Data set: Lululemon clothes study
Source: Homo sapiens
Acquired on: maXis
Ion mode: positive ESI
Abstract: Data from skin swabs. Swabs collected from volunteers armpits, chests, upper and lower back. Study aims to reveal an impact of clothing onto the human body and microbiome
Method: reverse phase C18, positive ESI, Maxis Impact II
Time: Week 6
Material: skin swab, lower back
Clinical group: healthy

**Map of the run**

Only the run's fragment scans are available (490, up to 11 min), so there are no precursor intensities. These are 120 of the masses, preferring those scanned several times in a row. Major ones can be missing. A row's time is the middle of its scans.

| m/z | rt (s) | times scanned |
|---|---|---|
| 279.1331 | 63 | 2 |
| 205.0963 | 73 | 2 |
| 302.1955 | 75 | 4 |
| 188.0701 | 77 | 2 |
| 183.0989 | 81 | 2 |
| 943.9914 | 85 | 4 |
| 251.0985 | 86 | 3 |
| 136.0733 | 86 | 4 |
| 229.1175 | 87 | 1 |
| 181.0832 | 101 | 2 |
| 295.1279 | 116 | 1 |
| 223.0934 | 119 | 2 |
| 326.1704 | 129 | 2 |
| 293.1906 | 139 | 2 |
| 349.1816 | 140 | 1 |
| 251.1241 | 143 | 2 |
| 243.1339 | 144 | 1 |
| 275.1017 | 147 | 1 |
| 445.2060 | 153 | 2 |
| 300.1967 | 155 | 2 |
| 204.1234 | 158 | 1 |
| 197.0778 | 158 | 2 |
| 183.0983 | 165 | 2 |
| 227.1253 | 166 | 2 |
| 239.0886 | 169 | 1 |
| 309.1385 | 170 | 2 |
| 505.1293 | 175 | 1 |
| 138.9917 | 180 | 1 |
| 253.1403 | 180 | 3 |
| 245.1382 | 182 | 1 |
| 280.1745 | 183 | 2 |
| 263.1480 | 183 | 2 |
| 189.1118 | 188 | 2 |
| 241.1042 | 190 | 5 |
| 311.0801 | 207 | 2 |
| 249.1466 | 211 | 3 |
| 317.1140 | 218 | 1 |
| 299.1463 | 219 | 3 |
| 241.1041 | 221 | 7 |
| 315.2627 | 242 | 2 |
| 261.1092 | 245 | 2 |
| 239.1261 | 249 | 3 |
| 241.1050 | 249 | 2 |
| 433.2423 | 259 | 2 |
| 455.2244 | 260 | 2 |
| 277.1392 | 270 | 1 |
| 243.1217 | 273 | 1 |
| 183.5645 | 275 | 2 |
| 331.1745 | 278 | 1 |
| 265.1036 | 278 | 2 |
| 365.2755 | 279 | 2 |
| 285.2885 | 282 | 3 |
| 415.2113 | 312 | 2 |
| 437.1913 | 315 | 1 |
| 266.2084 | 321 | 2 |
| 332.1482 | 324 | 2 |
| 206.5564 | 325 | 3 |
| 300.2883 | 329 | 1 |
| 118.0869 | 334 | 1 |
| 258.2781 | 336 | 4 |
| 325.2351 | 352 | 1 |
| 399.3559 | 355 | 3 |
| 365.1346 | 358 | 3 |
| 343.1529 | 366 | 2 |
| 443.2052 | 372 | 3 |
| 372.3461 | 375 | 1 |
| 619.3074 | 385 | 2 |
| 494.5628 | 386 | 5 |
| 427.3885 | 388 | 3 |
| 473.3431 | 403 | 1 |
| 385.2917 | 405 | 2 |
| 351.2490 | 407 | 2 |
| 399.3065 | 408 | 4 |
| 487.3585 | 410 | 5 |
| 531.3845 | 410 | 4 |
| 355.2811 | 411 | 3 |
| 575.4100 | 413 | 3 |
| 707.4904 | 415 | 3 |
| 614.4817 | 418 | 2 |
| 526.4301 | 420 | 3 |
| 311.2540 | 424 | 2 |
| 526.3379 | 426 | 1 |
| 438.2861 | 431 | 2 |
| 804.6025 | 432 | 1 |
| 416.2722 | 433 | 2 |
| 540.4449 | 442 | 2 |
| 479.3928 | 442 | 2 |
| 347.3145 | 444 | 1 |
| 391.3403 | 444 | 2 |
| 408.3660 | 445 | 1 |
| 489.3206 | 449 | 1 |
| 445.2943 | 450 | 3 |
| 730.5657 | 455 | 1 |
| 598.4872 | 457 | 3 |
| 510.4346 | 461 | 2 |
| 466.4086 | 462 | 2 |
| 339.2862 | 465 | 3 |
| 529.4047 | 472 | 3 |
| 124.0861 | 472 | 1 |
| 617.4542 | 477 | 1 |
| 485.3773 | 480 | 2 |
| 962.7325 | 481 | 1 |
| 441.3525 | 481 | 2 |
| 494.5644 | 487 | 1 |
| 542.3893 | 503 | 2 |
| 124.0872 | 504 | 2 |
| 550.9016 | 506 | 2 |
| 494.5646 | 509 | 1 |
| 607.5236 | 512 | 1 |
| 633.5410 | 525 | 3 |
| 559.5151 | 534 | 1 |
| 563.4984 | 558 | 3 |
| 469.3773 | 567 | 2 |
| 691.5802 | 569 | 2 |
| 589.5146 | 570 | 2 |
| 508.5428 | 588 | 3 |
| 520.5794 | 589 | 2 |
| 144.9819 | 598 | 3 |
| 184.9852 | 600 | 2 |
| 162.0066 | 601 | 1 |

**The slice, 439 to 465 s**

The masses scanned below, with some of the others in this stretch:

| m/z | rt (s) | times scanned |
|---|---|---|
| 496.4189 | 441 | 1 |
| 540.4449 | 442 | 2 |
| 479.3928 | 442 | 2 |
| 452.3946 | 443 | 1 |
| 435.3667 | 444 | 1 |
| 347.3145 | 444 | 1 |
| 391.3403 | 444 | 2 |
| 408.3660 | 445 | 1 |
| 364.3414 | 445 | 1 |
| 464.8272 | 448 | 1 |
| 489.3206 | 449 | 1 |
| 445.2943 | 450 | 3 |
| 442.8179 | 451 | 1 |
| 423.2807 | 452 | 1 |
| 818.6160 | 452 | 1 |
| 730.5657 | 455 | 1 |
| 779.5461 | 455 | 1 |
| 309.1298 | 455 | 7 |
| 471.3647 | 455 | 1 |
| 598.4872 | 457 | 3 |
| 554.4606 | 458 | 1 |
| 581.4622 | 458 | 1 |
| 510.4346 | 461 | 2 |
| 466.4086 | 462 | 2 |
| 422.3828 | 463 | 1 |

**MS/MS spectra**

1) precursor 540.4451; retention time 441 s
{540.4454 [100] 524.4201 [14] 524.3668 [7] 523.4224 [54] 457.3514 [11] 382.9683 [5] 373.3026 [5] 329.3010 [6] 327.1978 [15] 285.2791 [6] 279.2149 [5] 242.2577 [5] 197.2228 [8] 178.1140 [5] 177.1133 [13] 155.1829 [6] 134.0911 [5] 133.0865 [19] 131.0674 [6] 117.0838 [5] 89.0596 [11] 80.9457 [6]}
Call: Ion formula probably C28H62NO8+. (p = 0.58).
Peaks:
- 279.2149 = C14H31O5+
- 285.2791 = C18H37O2+
- 327.1978 = C14H31O8+
- 523.4224 = C28H59O8+ (NH3 lost)
- 524.4201 = C27H58NO8+ (CH4 lost)
- 540.4454 = precursor

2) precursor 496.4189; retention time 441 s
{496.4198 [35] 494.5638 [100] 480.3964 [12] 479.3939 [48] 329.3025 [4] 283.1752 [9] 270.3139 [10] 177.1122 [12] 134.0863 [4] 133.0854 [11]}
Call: C26H58NO7+; most likely C26H54O7 as [M+NH4]+. No structure assigned.

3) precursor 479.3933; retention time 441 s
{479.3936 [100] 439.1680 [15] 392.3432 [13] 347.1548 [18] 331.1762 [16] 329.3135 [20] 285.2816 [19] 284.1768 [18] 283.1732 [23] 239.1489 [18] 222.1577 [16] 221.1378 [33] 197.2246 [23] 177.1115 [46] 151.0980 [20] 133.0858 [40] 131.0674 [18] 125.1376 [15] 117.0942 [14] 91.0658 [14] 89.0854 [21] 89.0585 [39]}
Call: Elutes with scan 2, and together they fit one molecule, C26H54O7, as [M+NH4]+ there and [M+H]+ here. That would make the ion C26H55O7+.

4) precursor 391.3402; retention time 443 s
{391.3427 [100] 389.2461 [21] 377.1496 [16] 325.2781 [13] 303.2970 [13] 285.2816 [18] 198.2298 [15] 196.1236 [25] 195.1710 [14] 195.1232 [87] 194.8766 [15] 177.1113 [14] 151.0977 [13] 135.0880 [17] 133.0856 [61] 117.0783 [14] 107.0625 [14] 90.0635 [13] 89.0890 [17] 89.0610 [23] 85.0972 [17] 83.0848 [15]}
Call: C22H47O5+; most likely C22H46O5 as [M+H]+. No structure assigned.

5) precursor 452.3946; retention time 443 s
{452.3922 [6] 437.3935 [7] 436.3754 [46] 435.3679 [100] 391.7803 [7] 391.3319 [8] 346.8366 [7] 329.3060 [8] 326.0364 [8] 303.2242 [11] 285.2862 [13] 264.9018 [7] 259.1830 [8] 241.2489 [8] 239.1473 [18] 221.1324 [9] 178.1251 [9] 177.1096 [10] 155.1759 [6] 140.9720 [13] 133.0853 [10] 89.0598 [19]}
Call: C24H54NO6+; most likely C24H50O6 as [M+NH4]+. No structure assigned. (p = 0.92). Likely class: Organooxygen compounds. This scan alone may not settle the call.
Candidates for C24H50O6 [M+NH4]+, with the chance of each:
- CCCCCCCCCCCCCCOCCOCCOCCOCCOCCO, p=47%
- not listed, p=53%
Peaks:
- 239.1473 = C10H23O6+
- 435.3679 = C24H51O6+ (NH3 lost)
- 452.3922 = precursor

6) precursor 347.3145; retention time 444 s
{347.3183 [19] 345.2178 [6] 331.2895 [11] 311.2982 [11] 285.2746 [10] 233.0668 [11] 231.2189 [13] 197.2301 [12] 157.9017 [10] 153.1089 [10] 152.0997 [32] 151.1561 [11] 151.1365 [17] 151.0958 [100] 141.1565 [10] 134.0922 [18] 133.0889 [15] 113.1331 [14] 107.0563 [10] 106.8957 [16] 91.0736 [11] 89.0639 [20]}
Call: Tentatively 2-[2-(2-tetradecoxyethoxy)ethoxy]ethanol, CCCCCCCCCCCCCCOCCOCCOCCO or a related isomer (C20H42O4, [M+H]+). Much of the strong signal is not assigned to this ion.

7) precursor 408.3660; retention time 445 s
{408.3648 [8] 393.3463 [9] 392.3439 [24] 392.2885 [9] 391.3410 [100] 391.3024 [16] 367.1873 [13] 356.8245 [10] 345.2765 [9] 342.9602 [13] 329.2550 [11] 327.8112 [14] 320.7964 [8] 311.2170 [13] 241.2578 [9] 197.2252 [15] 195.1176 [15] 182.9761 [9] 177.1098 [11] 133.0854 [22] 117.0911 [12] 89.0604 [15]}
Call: Comes out with scan 4, and together they fit one molecule, C22H46O5, as [M+H]+ there and [M+NH4]+ here. The ion is then C22H50NO5+.
Peaks:
- 117.0911 = C6H13O2+
- 197.2252 = C14H29+
- 391.3410 = C22H47O5+ (NH3 lost)
- 408.3648 = precursor

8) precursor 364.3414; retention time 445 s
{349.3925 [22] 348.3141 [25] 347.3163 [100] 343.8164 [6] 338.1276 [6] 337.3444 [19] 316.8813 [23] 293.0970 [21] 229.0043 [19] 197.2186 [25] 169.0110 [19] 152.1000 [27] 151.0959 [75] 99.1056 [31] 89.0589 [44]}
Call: Elutes with scan 6, and the two masses fit one molecule, C20H42O4, as [M+H]+ there and [M+NH4]+ here. The ion is then C20H46NO4+.
Peaks:
- 151.0959 = C6H15O4+
- 347.3163 = C20H43O4+ (NH3 lost)
- 348.3141 = C19H42NO4+ (CH4 lost)

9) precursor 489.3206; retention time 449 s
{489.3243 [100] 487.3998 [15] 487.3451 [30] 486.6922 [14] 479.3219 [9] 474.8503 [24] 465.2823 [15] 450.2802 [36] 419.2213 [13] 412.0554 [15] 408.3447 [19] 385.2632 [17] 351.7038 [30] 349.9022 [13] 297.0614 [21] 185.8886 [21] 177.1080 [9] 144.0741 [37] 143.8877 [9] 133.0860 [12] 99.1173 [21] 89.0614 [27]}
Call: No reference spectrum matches. No formula scored well. By mass alone: 99.1173 C7H15+, 89.0614 C4H9O2+.

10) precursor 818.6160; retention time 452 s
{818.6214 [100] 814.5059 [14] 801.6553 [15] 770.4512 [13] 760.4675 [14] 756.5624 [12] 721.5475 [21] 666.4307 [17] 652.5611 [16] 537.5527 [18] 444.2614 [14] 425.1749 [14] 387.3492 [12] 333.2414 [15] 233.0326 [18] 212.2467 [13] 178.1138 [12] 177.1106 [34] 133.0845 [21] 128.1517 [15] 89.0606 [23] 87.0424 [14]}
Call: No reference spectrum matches. No formula scored well. By mass alone: 89.0606 C4H9O2+, 87.0424 C4H7O2+.

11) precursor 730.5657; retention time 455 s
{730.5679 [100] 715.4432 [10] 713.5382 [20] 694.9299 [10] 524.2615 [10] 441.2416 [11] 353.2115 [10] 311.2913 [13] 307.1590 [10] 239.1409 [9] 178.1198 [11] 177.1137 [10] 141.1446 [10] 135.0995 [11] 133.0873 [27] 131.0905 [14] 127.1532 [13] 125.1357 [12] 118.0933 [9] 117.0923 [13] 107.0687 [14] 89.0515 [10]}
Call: Ion formula probably C37H80NO12+. This scan alone may not settle the call.

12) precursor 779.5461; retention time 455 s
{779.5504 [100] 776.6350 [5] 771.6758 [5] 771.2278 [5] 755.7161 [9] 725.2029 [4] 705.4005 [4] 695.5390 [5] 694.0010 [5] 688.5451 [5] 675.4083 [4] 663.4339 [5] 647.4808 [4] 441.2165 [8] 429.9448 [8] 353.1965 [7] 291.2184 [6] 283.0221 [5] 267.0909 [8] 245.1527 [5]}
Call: Ion formula probably C39H80NaO13+. Another ion of the same compound would help confirm this.

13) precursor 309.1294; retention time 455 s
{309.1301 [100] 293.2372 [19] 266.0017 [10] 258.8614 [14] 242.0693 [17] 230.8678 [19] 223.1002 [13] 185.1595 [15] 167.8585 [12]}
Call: Ion formula probably C14H22NaO6+. Another ion of the same compound would help confirm this.

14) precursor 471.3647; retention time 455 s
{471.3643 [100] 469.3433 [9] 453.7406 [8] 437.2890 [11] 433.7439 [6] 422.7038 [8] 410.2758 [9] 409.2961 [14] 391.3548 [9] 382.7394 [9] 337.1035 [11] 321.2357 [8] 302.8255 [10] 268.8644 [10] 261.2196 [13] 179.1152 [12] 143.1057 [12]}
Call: Ion formula probably C25H52NaO6+. Another ion of the same compound would help confirm this.

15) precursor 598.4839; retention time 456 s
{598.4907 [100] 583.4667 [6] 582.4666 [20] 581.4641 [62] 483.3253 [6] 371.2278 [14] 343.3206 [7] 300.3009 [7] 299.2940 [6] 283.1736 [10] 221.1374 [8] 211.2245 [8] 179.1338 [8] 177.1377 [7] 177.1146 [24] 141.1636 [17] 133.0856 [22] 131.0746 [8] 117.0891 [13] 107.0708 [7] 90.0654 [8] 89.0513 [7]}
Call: Ion formula probably C31H68NO9+. This scan alone may not settle the call. (p = 0.77).
Peaks:
- 107.0708 = C4H11O3+
- 141.1636 = C10H21+
- 283.1736 = C12H27O7+
- 299.2940 = C19H39O2+
- 371.2278 = C16H35O9+
- 581.4641 = C31H65O9+ (NH3 lost)
- 598.4907 = precursor

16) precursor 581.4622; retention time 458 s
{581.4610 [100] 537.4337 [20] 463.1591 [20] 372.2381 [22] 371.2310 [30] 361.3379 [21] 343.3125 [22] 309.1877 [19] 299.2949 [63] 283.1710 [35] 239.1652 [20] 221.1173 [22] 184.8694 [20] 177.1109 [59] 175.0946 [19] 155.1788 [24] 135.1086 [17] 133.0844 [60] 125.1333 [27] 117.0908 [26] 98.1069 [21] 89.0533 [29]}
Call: Composition C31H65O9+; not identified further. This scan alone may not settle the call.

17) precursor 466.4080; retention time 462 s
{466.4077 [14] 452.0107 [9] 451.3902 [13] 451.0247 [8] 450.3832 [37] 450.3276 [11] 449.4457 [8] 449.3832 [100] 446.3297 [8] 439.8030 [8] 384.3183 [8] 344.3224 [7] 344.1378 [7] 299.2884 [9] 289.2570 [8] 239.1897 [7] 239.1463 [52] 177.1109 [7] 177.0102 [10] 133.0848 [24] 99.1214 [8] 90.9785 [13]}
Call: Ion formula probably C25H56NO6+. Another ion of the same compound would help confirm this. (p = 0.89).
Peaks:
- 239.1463 = C10H23O6+
- 449.3832 = C25H53O6+ (NH3 lost)
- 450.3832 = C24H52NO6+ (CH4 lost)
- 466.4077 = precursor

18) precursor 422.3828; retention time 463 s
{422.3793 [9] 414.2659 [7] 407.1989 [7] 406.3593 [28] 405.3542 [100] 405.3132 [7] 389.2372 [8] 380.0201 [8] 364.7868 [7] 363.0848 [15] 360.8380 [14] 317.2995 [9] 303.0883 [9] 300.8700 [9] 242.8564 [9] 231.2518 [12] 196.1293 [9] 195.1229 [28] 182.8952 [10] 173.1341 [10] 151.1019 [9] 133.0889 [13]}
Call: Ion formula probably C23H52NO5+. This scan alone may not settle the call. (p = 0.72).
Candidates for C23H48O5 [M+NH4]+, with the chance of each:
- 2-[2-[2-(2-pentadecoxyethoxy)ethoxy]ethoxy]ethanol, CCCCCCCCCCCCCCCOCCOCCOCCOCCO, p=24%
- not listed, p=76%
Peaks:
- 173.1341 = C13H17+
- 195.1229 = C8H19O5+
- 405.3542 = C23H49O5+ (NH3 lost)
- 422.3793 = precursor

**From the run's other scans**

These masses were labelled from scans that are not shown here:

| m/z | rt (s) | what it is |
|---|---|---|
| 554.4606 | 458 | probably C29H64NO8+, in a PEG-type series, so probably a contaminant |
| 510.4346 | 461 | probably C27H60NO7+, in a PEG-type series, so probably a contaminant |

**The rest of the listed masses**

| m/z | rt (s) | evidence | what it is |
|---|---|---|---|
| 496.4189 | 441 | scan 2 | probably C26H54O7 [M+NH4]+, in a PEG-type series, so probably a contaminant |
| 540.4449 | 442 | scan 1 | tentatively C28H62NO8+, in a PEG-type series, so probably a contaminant |
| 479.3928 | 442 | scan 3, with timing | probably [M+H]+ of the molecule that gives 496.4189 (C26H54O7), in a PEG-type series, so probably a contaminant |
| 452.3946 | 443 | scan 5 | probably C24H50O6 [M+NH4]+, in a PEG-type series, so probably a contaminant |
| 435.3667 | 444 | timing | probably [M+H]+ of the molecule that gives 452.3946 (C24H50O6), in a PEG-type series, so probably a contaminant |
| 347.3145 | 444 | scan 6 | tentatively 2-[2-(2-tetradecoxyethoxy)ethoxy]ethanol or an isomer, C20H42O4 [M+H]+ (the spectrum may be mixed), usually a lab contaminant |
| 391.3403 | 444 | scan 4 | probably C22H46O5 [M+H]+ |
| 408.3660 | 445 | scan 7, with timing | probably [M+NH4]+ of the molecule that gives 391.3403 (C22H46O5) |
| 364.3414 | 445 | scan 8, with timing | probably [M+NH4]+ of the molecule that gives 347.3145 (tentatively 2-[2-(2-tetradecoxyethoxy)ethoxy]ethanol or an isomer), usually a lab contaminant |
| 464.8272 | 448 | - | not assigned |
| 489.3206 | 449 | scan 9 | not assigned |
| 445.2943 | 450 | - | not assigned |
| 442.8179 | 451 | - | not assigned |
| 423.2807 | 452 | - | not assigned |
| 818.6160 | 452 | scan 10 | not assigned |
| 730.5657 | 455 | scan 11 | tentatively C37H80NO12+ |
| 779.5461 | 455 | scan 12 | tentatively C39H80NaO13+ |
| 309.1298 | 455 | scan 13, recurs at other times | tentatively C14H22NaO6+ (perhaps background, or a peak's tail) |
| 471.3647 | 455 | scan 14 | tentatively C25H52NaO6+ |
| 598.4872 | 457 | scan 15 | tentatively C31H68NO9+, in a PEG-type series, so probably a contaminant |
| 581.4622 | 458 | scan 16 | probably C31H65O9+ |
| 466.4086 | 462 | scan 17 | tentatively C25H56NO6+, in a PEG-type series, so probably a contaminant |
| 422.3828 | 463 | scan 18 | tentatively C23H52NO5+, in a PEG-type series, so probably a contaminant |

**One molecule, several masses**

- At 441 s, 2 masses probably come from one molecule, C26H54O7, in a PEG-type series, so probably a contaminant: 496.4189 [M+NH4]+ and 479.3928 [M+H]+.
- At 443 s, 2 masses probably come from one molecule, C24H50O6, in a PEG-type series, so probably a contaminant: 452.3946 [M+NH4]+ and 435.3667 [M+H]+.
- At 444 s, 2 masses probably come from one molecule, tentatively 2-[2-(2-tetradecoxyethoxy)ethoxy]ethanol or an isomer (C20H42O4), usually a lab contaminant: 347.3145 [M+H]+ and 364.3414 [M+NH4]+.
- At 444 s, 2 masses probably come from one molecule, C22H46O5: 391.3403 [M+H]+ and 408.3660 [M+NH4]+.